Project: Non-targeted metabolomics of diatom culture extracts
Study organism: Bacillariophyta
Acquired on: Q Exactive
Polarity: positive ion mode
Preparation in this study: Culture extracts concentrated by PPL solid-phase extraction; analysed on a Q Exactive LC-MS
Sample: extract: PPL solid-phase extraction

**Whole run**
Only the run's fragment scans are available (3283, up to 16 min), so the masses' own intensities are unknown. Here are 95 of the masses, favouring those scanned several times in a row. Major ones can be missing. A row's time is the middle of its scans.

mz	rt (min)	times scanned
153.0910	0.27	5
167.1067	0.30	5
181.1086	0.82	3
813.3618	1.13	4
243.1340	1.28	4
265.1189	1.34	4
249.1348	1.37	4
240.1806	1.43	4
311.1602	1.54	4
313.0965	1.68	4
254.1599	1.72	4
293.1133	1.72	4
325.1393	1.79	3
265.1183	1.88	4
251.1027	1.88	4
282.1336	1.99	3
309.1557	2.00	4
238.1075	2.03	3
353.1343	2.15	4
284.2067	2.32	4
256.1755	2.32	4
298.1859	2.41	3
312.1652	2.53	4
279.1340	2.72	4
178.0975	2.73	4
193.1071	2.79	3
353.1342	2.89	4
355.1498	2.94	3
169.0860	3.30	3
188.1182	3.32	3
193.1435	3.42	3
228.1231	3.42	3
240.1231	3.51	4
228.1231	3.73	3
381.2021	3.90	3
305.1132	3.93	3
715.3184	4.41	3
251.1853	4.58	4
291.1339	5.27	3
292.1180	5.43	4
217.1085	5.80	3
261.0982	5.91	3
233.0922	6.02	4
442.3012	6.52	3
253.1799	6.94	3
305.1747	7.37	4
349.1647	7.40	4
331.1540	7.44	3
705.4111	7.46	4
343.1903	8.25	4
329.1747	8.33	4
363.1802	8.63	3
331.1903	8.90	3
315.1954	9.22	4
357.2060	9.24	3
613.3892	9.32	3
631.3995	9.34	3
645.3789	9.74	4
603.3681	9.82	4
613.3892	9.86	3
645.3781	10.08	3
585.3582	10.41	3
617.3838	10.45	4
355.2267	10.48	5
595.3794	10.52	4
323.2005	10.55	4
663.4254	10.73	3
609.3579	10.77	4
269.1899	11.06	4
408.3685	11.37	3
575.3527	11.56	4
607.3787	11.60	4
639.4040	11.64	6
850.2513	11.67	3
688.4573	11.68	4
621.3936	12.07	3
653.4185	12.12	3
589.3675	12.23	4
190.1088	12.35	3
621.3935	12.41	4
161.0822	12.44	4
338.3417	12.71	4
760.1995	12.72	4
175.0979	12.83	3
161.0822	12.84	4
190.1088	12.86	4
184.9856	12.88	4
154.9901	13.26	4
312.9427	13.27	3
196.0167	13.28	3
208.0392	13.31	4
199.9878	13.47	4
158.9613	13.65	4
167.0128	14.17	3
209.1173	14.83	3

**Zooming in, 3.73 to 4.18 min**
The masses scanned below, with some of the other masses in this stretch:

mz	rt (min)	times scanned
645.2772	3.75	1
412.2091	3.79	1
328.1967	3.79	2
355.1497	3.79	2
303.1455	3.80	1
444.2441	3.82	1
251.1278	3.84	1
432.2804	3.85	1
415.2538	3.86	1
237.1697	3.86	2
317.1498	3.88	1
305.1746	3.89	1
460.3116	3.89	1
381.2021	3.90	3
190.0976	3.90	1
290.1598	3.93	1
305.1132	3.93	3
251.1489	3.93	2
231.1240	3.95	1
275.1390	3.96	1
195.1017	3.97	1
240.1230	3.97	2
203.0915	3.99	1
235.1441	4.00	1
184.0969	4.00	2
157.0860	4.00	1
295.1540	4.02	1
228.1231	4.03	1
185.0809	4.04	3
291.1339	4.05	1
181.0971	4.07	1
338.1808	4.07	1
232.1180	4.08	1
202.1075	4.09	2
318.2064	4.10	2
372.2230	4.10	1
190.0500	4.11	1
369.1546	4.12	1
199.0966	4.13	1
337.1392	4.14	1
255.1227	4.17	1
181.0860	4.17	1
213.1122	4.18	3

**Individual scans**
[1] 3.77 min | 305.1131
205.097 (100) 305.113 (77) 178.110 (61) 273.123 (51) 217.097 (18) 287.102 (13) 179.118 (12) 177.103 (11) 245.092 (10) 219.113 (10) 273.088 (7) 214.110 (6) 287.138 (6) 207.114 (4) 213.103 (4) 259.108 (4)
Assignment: C15H17N2O5+; most likely C15H16N2O5 as [M+H]+. No structure assigned.
Peaks: 177.103: C10H13N2O+ loss of C5H4O4 | 178.110: C10H14N2O+• | 205.097: C11H13N2O2+ loss of C4H4O3 | 207.114: C11H15N2O2+ loss of C4H2O3 | 213.103: C13H13N2O+ loss of C2H4O4 | 217.097: C12H13N2O2+ loss of C3H4O3 | 219.113: C12H15N2O2+ loss of C3H2O3 | 245.092: C13H13N2O3+ loss of C2H4O2 | 259.108: C14H15N2O3+ loss of CH2O2 | 287.102: C15H15N2O4+ loss of H2O | 305.113: C15H17N2O5+ (precursor)

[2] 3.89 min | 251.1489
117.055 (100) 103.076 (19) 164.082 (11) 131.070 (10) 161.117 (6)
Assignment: C11H23O6+; most likely C11H22O6 as [M+H]+. No structure assigned.
Peaks: 103.076: C5H11O2+ loss of C6H12O4 | 117.055: C5H9O3+ loss of C6H14O3 | 131.070: C6H11O3+ loss of C5H12O3 | 161.117: C8H17O3+ loss of C3H6O3

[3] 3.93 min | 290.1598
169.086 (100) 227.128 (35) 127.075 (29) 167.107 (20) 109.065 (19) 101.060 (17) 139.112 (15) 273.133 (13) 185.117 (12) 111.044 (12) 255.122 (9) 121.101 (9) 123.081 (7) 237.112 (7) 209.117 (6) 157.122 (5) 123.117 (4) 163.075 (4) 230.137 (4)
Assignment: The ion is C13H24NO6+.
Peaks: 101.060: C5H9O2+ loss of C8H15NO4 | 109.065: C7H9O+ loss of C6H15NO5 | 111.044: C6H7O2+ loss of C7H17NO4 | 123.117: C9H15+ loss of C4H9NO6 | 127.075: C7H11O2+ loss of C6H13NO4 | 139.112: C9H15O+ loss of C4H9NO5 | 157.122: C9H17O2+ loss of C4H7NO4 | 163.075: C10H11O2+ | 167.107: C10H15O2+ loss of C3H9NO4 | 169.086: C9H13O3+ loss of C4H11NO3 | 185.117: C10H17O3+ loss of C3H7NO3 | 209.117: C12H17O3+ | 227.128: C12H19O4+ loss of CH5NO2 | 237.112: C13H17O4+ loss of 2 H2O + NH3 | 255.122: C13H19O5+ loss of H2O + NH3 | 273.133: C13H21O6+ loss of NH3

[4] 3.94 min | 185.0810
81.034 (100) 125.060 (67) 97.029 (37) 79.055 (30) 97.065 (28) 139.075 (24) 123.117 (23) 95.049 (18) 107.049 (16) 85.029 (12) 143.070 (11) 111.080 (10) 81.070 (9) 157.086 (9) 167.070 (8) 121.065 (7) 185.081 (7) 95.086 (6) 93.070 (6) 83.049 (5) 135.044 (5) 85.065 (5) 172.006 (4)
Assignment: The ion is C9H13O4+.
Peaks: 79.055: C6H7+ loss of C3H6O4 | 81.034: C5H5O+ loss of C4H8O3 | 81.070: C6H9+ loss of C3H4O4 | 83.049: C5H7O+ loss of C4H6O3 | 85.029: C4H5O2+ loss of C5H8O2 | 85.065: C5H9O+ loss of C4H4O3 | 93.070: C7H9+ loss of C2H4O4 | 95.049: C6H7O+ loss of C3H6O3 | 95.086: C7H11+ loss of C2H2O4 | 97.029: C5H5O2+ loss of C4H8O2 | 97.065: C6H9O+ loss of C3H4O3 | 107.049: C7H7O+ loss of C2H6O3 | 111.080: C7H11O+ loss of C2H2O3 | 121.065: C8H9O+ loss of CH2O2 + H2O | 125.060: C7H9O2+ loss of C2H4O2 | 135.044: C8H7O2+ | 139.075: C8H11O2+ loss of CH2O2 | 143.070: C7H11O3+ loss of C2H2O | 157.086: C8H13O3+ loss of CO | 167.070: C9H11O3+ loss of H2O | 185.081: C9H13O4+ (precursor)

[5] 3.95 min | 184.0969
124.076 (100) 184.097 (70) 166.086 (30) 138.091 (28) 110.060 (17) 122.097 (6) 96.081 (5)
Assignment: C9H14NO3+; most likely C9H13NO3 as [M+H]+. No structure assigned.
Peaks: 96.081: C6H10N+ loss of C3H4O3 | 110.060: C6H8NO+ loss of C3H6O2 | 122.097: C8H12N+ loss of CH2O3 | 124.076: C7H10NO+ loss of C2H4O2 | 138.091: C8H12NO+ loss of CH2O2 | 166.086: C9H12NO2+ loss of H2O | 184.097: C9H14NO3+ (precursor)
Structure candidates for C9H13NO3 [M+H]+, most likely first: CC1(C)OC(=O)C2C(=O)NCCC21, p=7% | O=C(O)CC12CCCN1C(=O)CC2 (in silico), p=4% | other, p=89%

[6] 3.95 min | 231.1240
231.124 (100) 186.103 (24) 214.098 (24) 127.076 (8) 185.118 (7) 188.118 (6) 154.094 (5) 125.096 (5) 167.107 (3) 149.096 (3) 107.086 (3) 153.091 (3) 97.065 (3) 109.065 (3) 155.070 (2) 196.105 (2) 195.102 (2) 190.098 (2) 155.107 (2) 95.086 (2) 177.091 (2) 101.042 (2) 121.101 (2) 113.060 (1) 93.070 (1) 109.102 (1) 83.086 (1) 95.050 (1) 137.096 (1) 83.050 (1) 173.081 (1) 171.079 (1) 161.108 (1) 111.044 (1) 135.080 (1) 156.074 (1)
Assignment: C12H15N4O+; most likely C12H14N4O as [M+H]+. No structure assigned.
Peaks: 83.050: C5H7O+ loss of C7H8N4 | 83.086: C6H11+ loss of C6H4N4O | 93.070: C7H9+ loss of C5H6N4O | 95.050: C6H7O+ loss of C6H8N4 | 95.086: C7H11+ loss of C5H4N4O | 97.065: C6H9O+ loss of C6H6N4 | 107.086: C8H11+ loss of C4H4N4O | 109.065: C7H9O+ loss of C5H6N4 | 109.102: C8H13+ loss of C4H2N4O | 125.096: C8H13O+ loss of C4H2N4 | 137.096: C9H13O+ loss of C3H2N4 | 161.108: C10H13N2+ loss of C2H2N2O | 186.103: C11H12N3+ loss of CH3NO | 188.118: C11H14N3+ loss of HNCO | 190.098: C10H12N3O+ loss of C2H3N | 214.098: C12H12N3O+ loss of NH3 | 231.124: C12H15N4O+ (precursor)

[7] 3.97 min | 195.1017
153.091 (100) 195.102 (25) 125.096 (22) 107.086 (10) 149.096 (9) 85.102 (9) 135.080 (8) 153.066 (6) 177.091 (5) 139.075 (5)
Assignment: The ion is C11H15O3+.
Peaks: 107.086: C8H11+ loss of C3H4O3 | 125.096: C8H13O+ loss of C3H2O2 | 139.075: C8H11O2+ loss of C3H4O | 153.091: C9H13O2+ loss of C2H2O | 177.091: C11H13O2+ loss of H2O | 195.102: C11H15O3+ (precursor)

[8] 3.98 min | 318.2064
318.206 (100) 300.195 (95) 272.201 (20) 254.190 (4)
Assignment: The ion is C19H28NO3+.
Peaks: 254.190: C18H24N+ loss of CH2O2 + H2O | 272.201: C18H26NO+ loss of CH2O2 | 300.195: C19H26NO2+ loss of H2O | 318.206: C19H28NO3+ (precursor)

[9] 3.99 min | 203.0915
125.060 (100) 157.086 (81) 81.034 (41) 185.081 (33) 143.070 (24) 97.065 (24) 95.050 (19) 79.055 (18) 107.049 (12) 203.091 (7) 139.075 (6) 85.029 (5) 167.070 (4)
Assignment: C9H15O5+; most likely C9H14O5 as [M+H]+. No structure assigned.
Peaks: 79.055: C6H7+ loss of C3H8O5 | 81.034: C5H5O+ loss of C4H10O4 | 85.029: C4H5O2+ loss of C5H10O3 | 95.050: C6H7O+ loss of C3H8O4 | 97.065: C6H9O+ loss of C3H6O4 | 107.049: C7H7O+ | 125.060: C7H9O2+ loss of C2H6O3 | 139.075: C8H11O2+ loss of CH2O2 + H2O | 143.070: C7H11O3+ loss of C2H4O2 | 157.086: C8H13O3+ loss of CH2O2 | 167.070: C9H11O3+ loss of 2 H2O | 185.081: C9H13O4+ loss of H2O | 203.091: C9H15O5+ (precursor)

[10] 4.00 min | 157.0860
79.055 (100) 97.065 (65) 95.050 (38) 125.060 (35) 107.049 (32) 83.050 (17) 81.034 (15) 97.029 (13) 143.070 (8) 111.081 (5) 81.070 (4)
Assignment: The ion is C8H13O3+.
Peaks: 79.055: C6H7+ loss of C2H6O3 | 81.034: C5H5O+ loss of C3H8O2 | 81.070: C6H9+ loss of C2H4O3 | 83.050: C5H7O+ loss of C3H6O2 | 95.050: C6H7O+ loss of C2H6O2 | 97.029: C5H5O2+ loss of C3H8O | 97.065: C6H9O+ loss of C2H4O2 | 107.049: C7H7O+ | 111.081: C7H11O+ loss of CH2O2 | 125.060: C7H9O2+ loss of CH4O | 143.070: C7H11O3+ loss of CH2

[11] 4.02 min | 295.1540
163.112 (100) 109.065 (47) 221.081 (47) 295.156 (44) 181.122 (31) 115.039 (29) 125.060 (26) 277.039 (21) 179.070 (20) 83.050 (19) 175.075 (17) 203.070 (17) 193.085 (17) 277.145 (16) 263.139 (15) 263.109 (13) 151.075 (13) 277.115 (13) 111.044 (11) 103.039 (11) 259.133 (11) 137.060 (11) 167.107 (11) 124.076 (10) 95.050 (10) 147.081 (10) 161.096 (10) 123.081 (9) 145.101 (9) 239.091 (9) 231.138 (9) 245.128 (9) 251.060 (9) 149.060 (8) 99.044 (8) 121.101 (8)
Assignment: C16H23O5+; most likely C16H22O5 as [M+H]+. No structure assigned.
Peaks: 83.050: C5H7O+ | 95.050: C6H7O+ | 99.044: C5H7O2+ loss of C11H16O3 | 103.039: C4H7O3+ loss of C12H16O2 | 109.065: C7H9O+ loss of C9H14O4 | 111.044: C6H7O2+ loss of C10H16O3 | 115.039: C5H7O3+ loss of C11H16O2 | 125.060: C7H9O2+ loss of C9H14O3 | 137.060: C8H9O2+ loss of C8H14O3 | 147.081: C10H11O+ loss of C6H12O4 | 149.060: C9H9O2+ loss of C7H14O3 | 151.075: C9H11O2+ loss of C7H12O3 | 161.096: C11H13O+ loss of C5H10O4 | 163.112: C11H15O+ loss of C5H8O4 | 167.107: C10H15O2+ loss of C6H8O3 | 175.075: C11H11O2+ loss of C5H12O3 | 179.070: C10H11O3+ loss of C6H12O2 | 181.122: C11H17O2+ loss of C5H6O3 | 193.085: C11H13O3+ loss of C5H10O2 | 221.081: C12H13O4+ loss of C4H10O | 231.138: C15H19O2+ loss of CH2O2 + H2O | 239.091: C12H15O5+ loss of C4H8 | 259.133: C16H19O3+ loss of 2 H2O | 295.156: C16H23O5+ (precursor)

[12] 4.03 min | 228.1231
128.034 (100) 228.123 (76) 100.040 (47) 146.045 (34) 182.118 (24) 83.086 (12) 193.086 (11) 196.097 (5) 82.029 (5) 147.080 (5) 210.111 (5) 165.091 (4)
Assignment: The ion is C11H18NO4+.
Peaks: 82.029: C4H4NO+ loss of C7H14O3 | 83.086: C6H11+ loss of C5H7NO4 | 100.040: C4H6NO2+ loss of C7H12O2 | 128.034: C5H6NO3+ loss of C6H12O | 146.045: C5H8NO4+ loss of C6H10 | 147.080: C10H11O+ | 165.091: C10H13O2+ loss of CH5NO2 | 182.118: C10H16NO2+ loss of CH2O2 | 193.086: C11H13O3+ loss of H2O + NH3 | 196.097: C10H14NO3+ loss of CH4O | 228.123: C11H18NO4+ (precursor)

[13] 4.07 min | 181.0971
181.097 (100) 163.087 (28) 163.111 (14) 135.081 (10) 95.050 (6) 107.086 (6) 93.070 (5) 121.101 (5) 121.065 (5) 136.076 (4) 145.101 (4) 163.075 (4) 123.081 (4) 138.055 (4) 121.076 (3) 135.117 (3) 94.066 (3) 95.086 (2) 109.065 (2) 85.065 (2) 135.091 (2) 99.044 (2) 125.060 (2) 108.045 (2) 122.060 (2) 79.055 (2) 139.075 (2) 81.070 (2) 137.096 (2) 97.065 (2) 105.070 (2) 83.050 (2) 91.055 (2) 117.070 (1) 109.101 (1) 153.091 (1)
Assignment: The ion is C9H13N2O2+.
Peaks: 79.055: C6H7+ loss of C3H6N2O2 | 81.070: C6H9+ loss of C3H4N2O2 | 83.050: C5H7O+ loss of C4H6N2O | 85.065: C5H9O+ loss of C4H4N2O | 91.055: C7H7+ loss of C2H6N2O2 | 93.070: C7H9+ loss of C2H4N2O2 | 94.066: C6H8N+ loss of C3H5NO2 | 95.050: C6H7O+ loss of C3H6N2O | 95.086: C7H11+ loss of C2H2N2O2 | 97.065: C6H9O+ loss of C3H4N2O | 99.044: C5H7O2+ loss of C4H6N2 | 105.070: C8H9+ loss of CH4N2O2 | 107.086: C8H11+ loss of CH2N2O2 | 108.045: C6H6NO+ loss of C3H7NO | 109.065: C7H9O+ loss of C2H4N2O | 109.101: C8H13+ loss of CN2O2 | 121.065: C8H9O+ loss of CH4N2O | 121.076: C7H9N2+ loss of C2H4O2 | 122.060: C7H8NO+ loss of C2H5NO | 125.060: C7H9O2+ loss of C2H4N2 | 136.076: C8H10NO+ loss of CH3NO | 138.055: C7H8NO2+ loss of C2H5N | 139.075: C8H11O2+ loss of CH2N2 | 163.087: C9H11N2O+ loss of H2O | 181.097: C9H13N2O2+ (precursor)

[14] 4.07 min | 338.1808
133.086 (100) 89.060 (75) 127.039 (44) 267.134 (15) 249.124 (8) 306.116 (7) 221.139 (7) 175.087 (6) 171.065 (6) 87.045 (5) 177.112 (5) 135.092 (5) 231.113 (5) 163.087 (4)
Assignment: Best ion formula, uncertain: C14H28NO8+.
Peaks: 87.045: C4H7O2+ | 89.060: C4H9O2+ | 127.039: C6H7O3+ | 171.065: C8H11O4+ | 177.112: C8H17O4+ loss of C6H11NO4 | 221.139: C10H21O5+ loss of C4H7NO3

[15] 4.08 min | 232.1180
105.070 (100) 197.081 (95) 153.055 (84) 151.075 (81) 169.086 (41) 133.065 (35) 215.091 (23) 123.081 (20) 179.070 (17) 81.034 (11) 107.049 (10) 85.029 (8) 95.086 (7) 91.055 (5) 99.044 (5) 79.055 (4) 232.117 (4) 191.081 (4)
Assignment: C10H18NO5+; most likely C10H14O5 as [M+NH4]+. No structure assigned.
Peaks: 79.055: C6H7+ loss of C4H11NO5 | 81.034: C5H5O+ loss of C5H13NO4 | 85.029: C4H5O2+ loss of C6H13NO3 | 91.055: C7H7+ | 95.086: C7H11+ loss of C3H7NO5 | 99.044: C5H7O2+ loss of C5H11NO3 | 105.070: C8H9+ | 107.049: C7H7O+ | 133.065: C9H9O+ | 151.075: C9H11O2+ | 153.055: C8H9O3+ | 169.086: C9H13O3+ loss of CH5NO2 | 179.070: C10H11O3+ loss of 2 H2O + NH3 | 197.081: C10H13O4+ loss of H2O + NH3 | 215.091: C10H15O5+ loss of NH3 | 232.117: C10H18NO5+ (precursor)

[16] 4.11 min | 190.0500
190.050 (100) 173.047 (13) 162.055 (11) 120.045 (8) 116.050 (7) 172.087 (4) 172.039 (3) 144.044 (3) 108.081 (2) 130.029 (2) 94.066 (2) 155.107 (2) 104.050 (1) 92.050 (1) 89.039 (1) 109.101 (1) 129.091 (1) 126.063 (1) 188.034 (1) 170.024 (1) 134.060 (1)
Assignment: C10H8NO3+; most likely C10H7NO3 as [M+H]+. No structure assigned.
Peaks: 89.039: C7H5+ loss of C3H3NO3 | 92.050: C6H6N+ loss of C4H2O3 | 104.050: C7H6N+ loss of C3H2O3 | 116.050: C8H6N+ loss of C2H2O3 | 120.045: C7H6NO+ loss of C3H2O2 | 134.060: C8H8NO+ loss of C2O2 | 144.044: C9H6NO+ loss of CH2O2 | 162.055: C9H8NO2+ loss of CO | 172.039: C10H6NO2+ loss of H2O | 173.047: C10H7NO2+• | 190.050: C10H8NO3+ (precursor)

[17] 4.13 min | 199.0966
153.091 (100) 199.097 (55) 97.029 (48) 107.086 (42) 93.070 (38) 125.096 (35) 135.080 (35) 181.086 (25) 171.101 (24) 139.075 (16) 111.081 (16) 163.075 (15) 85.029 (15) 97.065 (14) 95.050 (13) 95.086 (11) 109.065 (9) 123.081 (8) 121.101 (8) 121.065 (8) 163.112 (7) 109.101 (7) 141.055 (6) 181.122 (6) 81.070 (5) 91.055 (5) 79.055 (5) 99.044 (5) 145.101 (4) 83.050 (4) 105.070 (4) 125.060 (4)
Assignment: C10H15O4+; most likely C10H14O4 as [M+H]+. No structure assigned.
Peaks: 79.055: C6H7+ loss of C4H8O4 | 81.070: C6H9+ loss of C4H6O4 | 83.050: C5H7O+ loss of C5H8O3 | 85.029: C4H5O2+ loss of C6H10O2 | 91.055: C7H7+ loss of C3H8O4 | 93.070: C7H9+ loss of C3H6O4 | 95.050: C6H7O+ loss of C4H8O3 | 95.086: C7H11+ loss of C3H4O4 | 97.029: C5H5O2+ loss of C5H10O2 | 97.065: C6H9O+ loss of C4H6O3 | 99.044: C5H7O2+ loss of C5H8O2 | 105.070: C8H9+ loss of C2H6O4 | 107.086: C8H11+ loss of C2H4O4 | 109.065: C7H9O+ loss of C3H6O3 | 109.101: C8H13+ loss of C2H2O4 | 111.081: C7H11O+ loss of C3H4O3 | 121.065: C8H9O+ loss of C2H6O3 | 125.060: C7H9O2+ loss of C3H6O2 | 125.096: C8H13O+ loss of C2H2O3 | 139.075: C8H11O2+ loss of C2H4O2 | 141.055: C7H9O3+ loss of C3H6O | 153.091: C9H13O2+ loss of CH2O2 | 163.075: C10H11O2+ loss of 2 H2O | 171.101: C9H15O3+ loss of CO | 181.086: C10H13O3+ loss of H2O | 199.097: C10H15O4+ (precursor)

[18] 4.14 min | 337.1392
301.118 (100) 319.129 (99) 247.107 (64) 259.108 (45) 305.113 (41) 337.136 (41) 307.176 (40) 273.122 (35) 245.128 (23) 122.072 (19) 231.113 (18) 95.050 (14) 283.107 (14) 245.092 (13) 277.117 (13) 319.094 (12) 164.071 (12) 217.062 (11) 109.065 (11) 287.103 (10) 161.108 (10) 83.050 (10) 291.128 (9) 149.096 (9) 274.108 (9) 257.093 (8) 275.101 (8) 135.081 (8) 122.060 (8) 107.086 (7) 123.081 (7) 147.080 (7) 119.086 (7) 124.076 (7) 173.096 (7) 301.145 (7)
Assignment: Best ion formula, uncertain: C16H21N2O6+.
Peaks: 83.050: C5H7O+ | 95.050: C6H7O+ | 107.086: C8H11+ | 109.065: C7H9O+ | 119.086: C9H11+ | 122.060: C7H8NO+ | 124.076: C7H10NO+ | 147.080: C10H11O+ loss of C6H10N2O5 | 161.108: C10H13N2+ loss of C6H8O6 | 164.071: C9H10NO2+ loss of C7H11NO4 | 173.096: C12H13O+ loss of C4H8N2O5 | 231.113: C13H15N2O2+ loss of C3H6O4 | 245.092: C13H13N2O3+ loss of C3H8O3 | 245.128: C14H17N2O2+ loss of C2H4O4 | 247.107: C13H15N2O3+ loss of C3H6O3 | 257.093: C14H13N2O3+ | 259.108: C14H15N2O3+ loss of C2H6O3 | 274.108: C15H16NO4+ loss of CH5NO2 | 283.107: C16H15N2O3+ loss of 3 H2O | 287.103: C15H15N2O4+ | 301.118: C16H17N2O4+ loss of 2 H2O | 305.113: C15H17N2O5+ loss of CH4O | 319.129: C16H19N2O5+ loss of H2O | 337.136: C16H21N2O6+ (precursor)

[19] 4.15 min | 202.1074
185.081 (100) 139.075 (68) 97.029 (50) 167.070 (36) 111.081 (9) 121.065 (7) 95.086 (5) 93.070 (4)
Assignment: The ion is C9H16NO4+.
Peaks: 93.070: C7H9+ loss of C2H7NO4 | 95.086: C7H11+ loss of C2H5NO4 | 97.029: C5H5O2+ loss of C4H11NO2 | 111.081: C7H11O+ loss of C2H5NO3 | 121.065: C8H9O+ | 139.075: C8H11O2+ loss of CH5NO2 | 167.070: C9H11O3+ loss of H2O + NH3 | 185.081: C9H13O4+ loss of NH3

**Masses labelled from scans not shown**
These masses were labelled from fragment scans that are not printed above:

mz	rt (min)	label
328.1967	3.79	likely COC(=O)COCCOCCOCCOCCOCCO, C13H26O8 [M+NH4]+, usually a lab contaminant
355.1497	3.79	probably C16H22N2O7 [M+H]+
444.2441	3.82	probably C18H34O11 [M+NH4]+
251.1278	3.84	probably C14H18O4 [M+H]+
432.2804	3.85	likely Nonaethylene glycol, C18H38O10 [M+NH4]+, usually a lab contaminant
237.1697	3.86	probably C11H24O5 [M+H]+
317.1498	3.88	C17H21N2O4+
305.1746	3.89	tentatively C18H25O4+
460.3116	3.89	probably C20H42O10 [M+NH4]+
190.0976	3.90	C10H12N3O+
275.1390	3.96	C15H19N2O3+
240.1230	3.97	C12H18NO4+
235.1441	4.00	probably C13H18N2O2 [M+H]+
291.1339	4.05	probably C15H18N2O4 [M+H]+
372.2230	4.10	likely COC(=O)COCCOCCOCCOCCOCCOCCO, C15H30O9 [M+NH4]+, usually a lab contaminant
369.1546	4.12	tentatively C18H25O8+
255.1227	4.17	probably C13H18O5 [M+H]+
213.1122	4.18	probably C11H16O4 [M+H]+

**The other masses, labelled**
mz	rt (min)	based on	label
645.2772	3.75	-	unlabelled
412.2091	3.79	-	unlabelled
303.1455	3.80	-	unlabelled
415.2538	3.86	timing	probably [M+H]+ of the molecule that gives 432.2804 (likely Nonaethylene glycol), usually a lab contaminant
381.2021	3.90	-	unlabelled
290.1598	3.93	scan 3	C13H24NO6+
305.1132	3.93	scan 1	probably C15H16N2O5 [M+H]+
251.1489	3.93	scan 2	probably C11H22O6 [M+H]+
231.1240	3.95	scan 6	probably C12H14N4O [M+H]+
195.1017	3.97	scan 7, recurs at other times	C11H15O3+ (perhaps background, or a peak's tail)
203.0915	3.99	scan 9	probably C9H14O5 [M+H]+
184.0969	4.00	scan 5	probably C9H13NO3 [M+H]+
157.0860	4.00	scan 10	C8H13O3+
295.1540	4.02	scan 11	probably C16H22O5 [M+H]+
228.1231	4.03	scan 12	C11H18NO4+
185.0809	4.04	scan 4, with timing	probably [M+H-H2O]+ of the molecule that gives 203.0915 (C9H14O5)
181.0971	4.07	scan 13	C9H13N2O2+
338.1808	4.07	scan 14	tentatively C14H28NO8+
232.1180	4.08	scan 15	probably C10H14O5 [M+NH4]+
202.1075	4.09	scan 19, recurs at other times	C9H16NO4+ (perhaps background, or a peak's tail)
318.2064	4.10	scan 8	C19H28NO3+
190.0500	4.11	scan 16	probably C10H7NO3 [M+H]+
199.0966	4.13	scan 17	probably C10H14O4 [M+H]+
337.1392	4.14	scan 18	tentatively C16H21N2O6+
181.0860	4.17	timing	probably [M+H-H2O]+ of the molecule that gives 199.0966 (C10H14O4)

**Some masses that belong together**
- At 3.85 min, 2 masses probably come from one molecule, likely Nonaethylene glycol (C18H38O10), usually a lab contaminant: 432.2804 [M+NH4]+ and 415.2538 [M+H]+.
- At 3.99 min, 2 masses probably come from one molecule, C9H14O5: 203.0915 [M+H]+ and 185.0809 [M+H-H2O]+.
- At 4.13 min, 2 masses probably come from one molecule, C10H14O4: 199.0966 [M+H]+ and 181.0860 [M+H-H2O]+.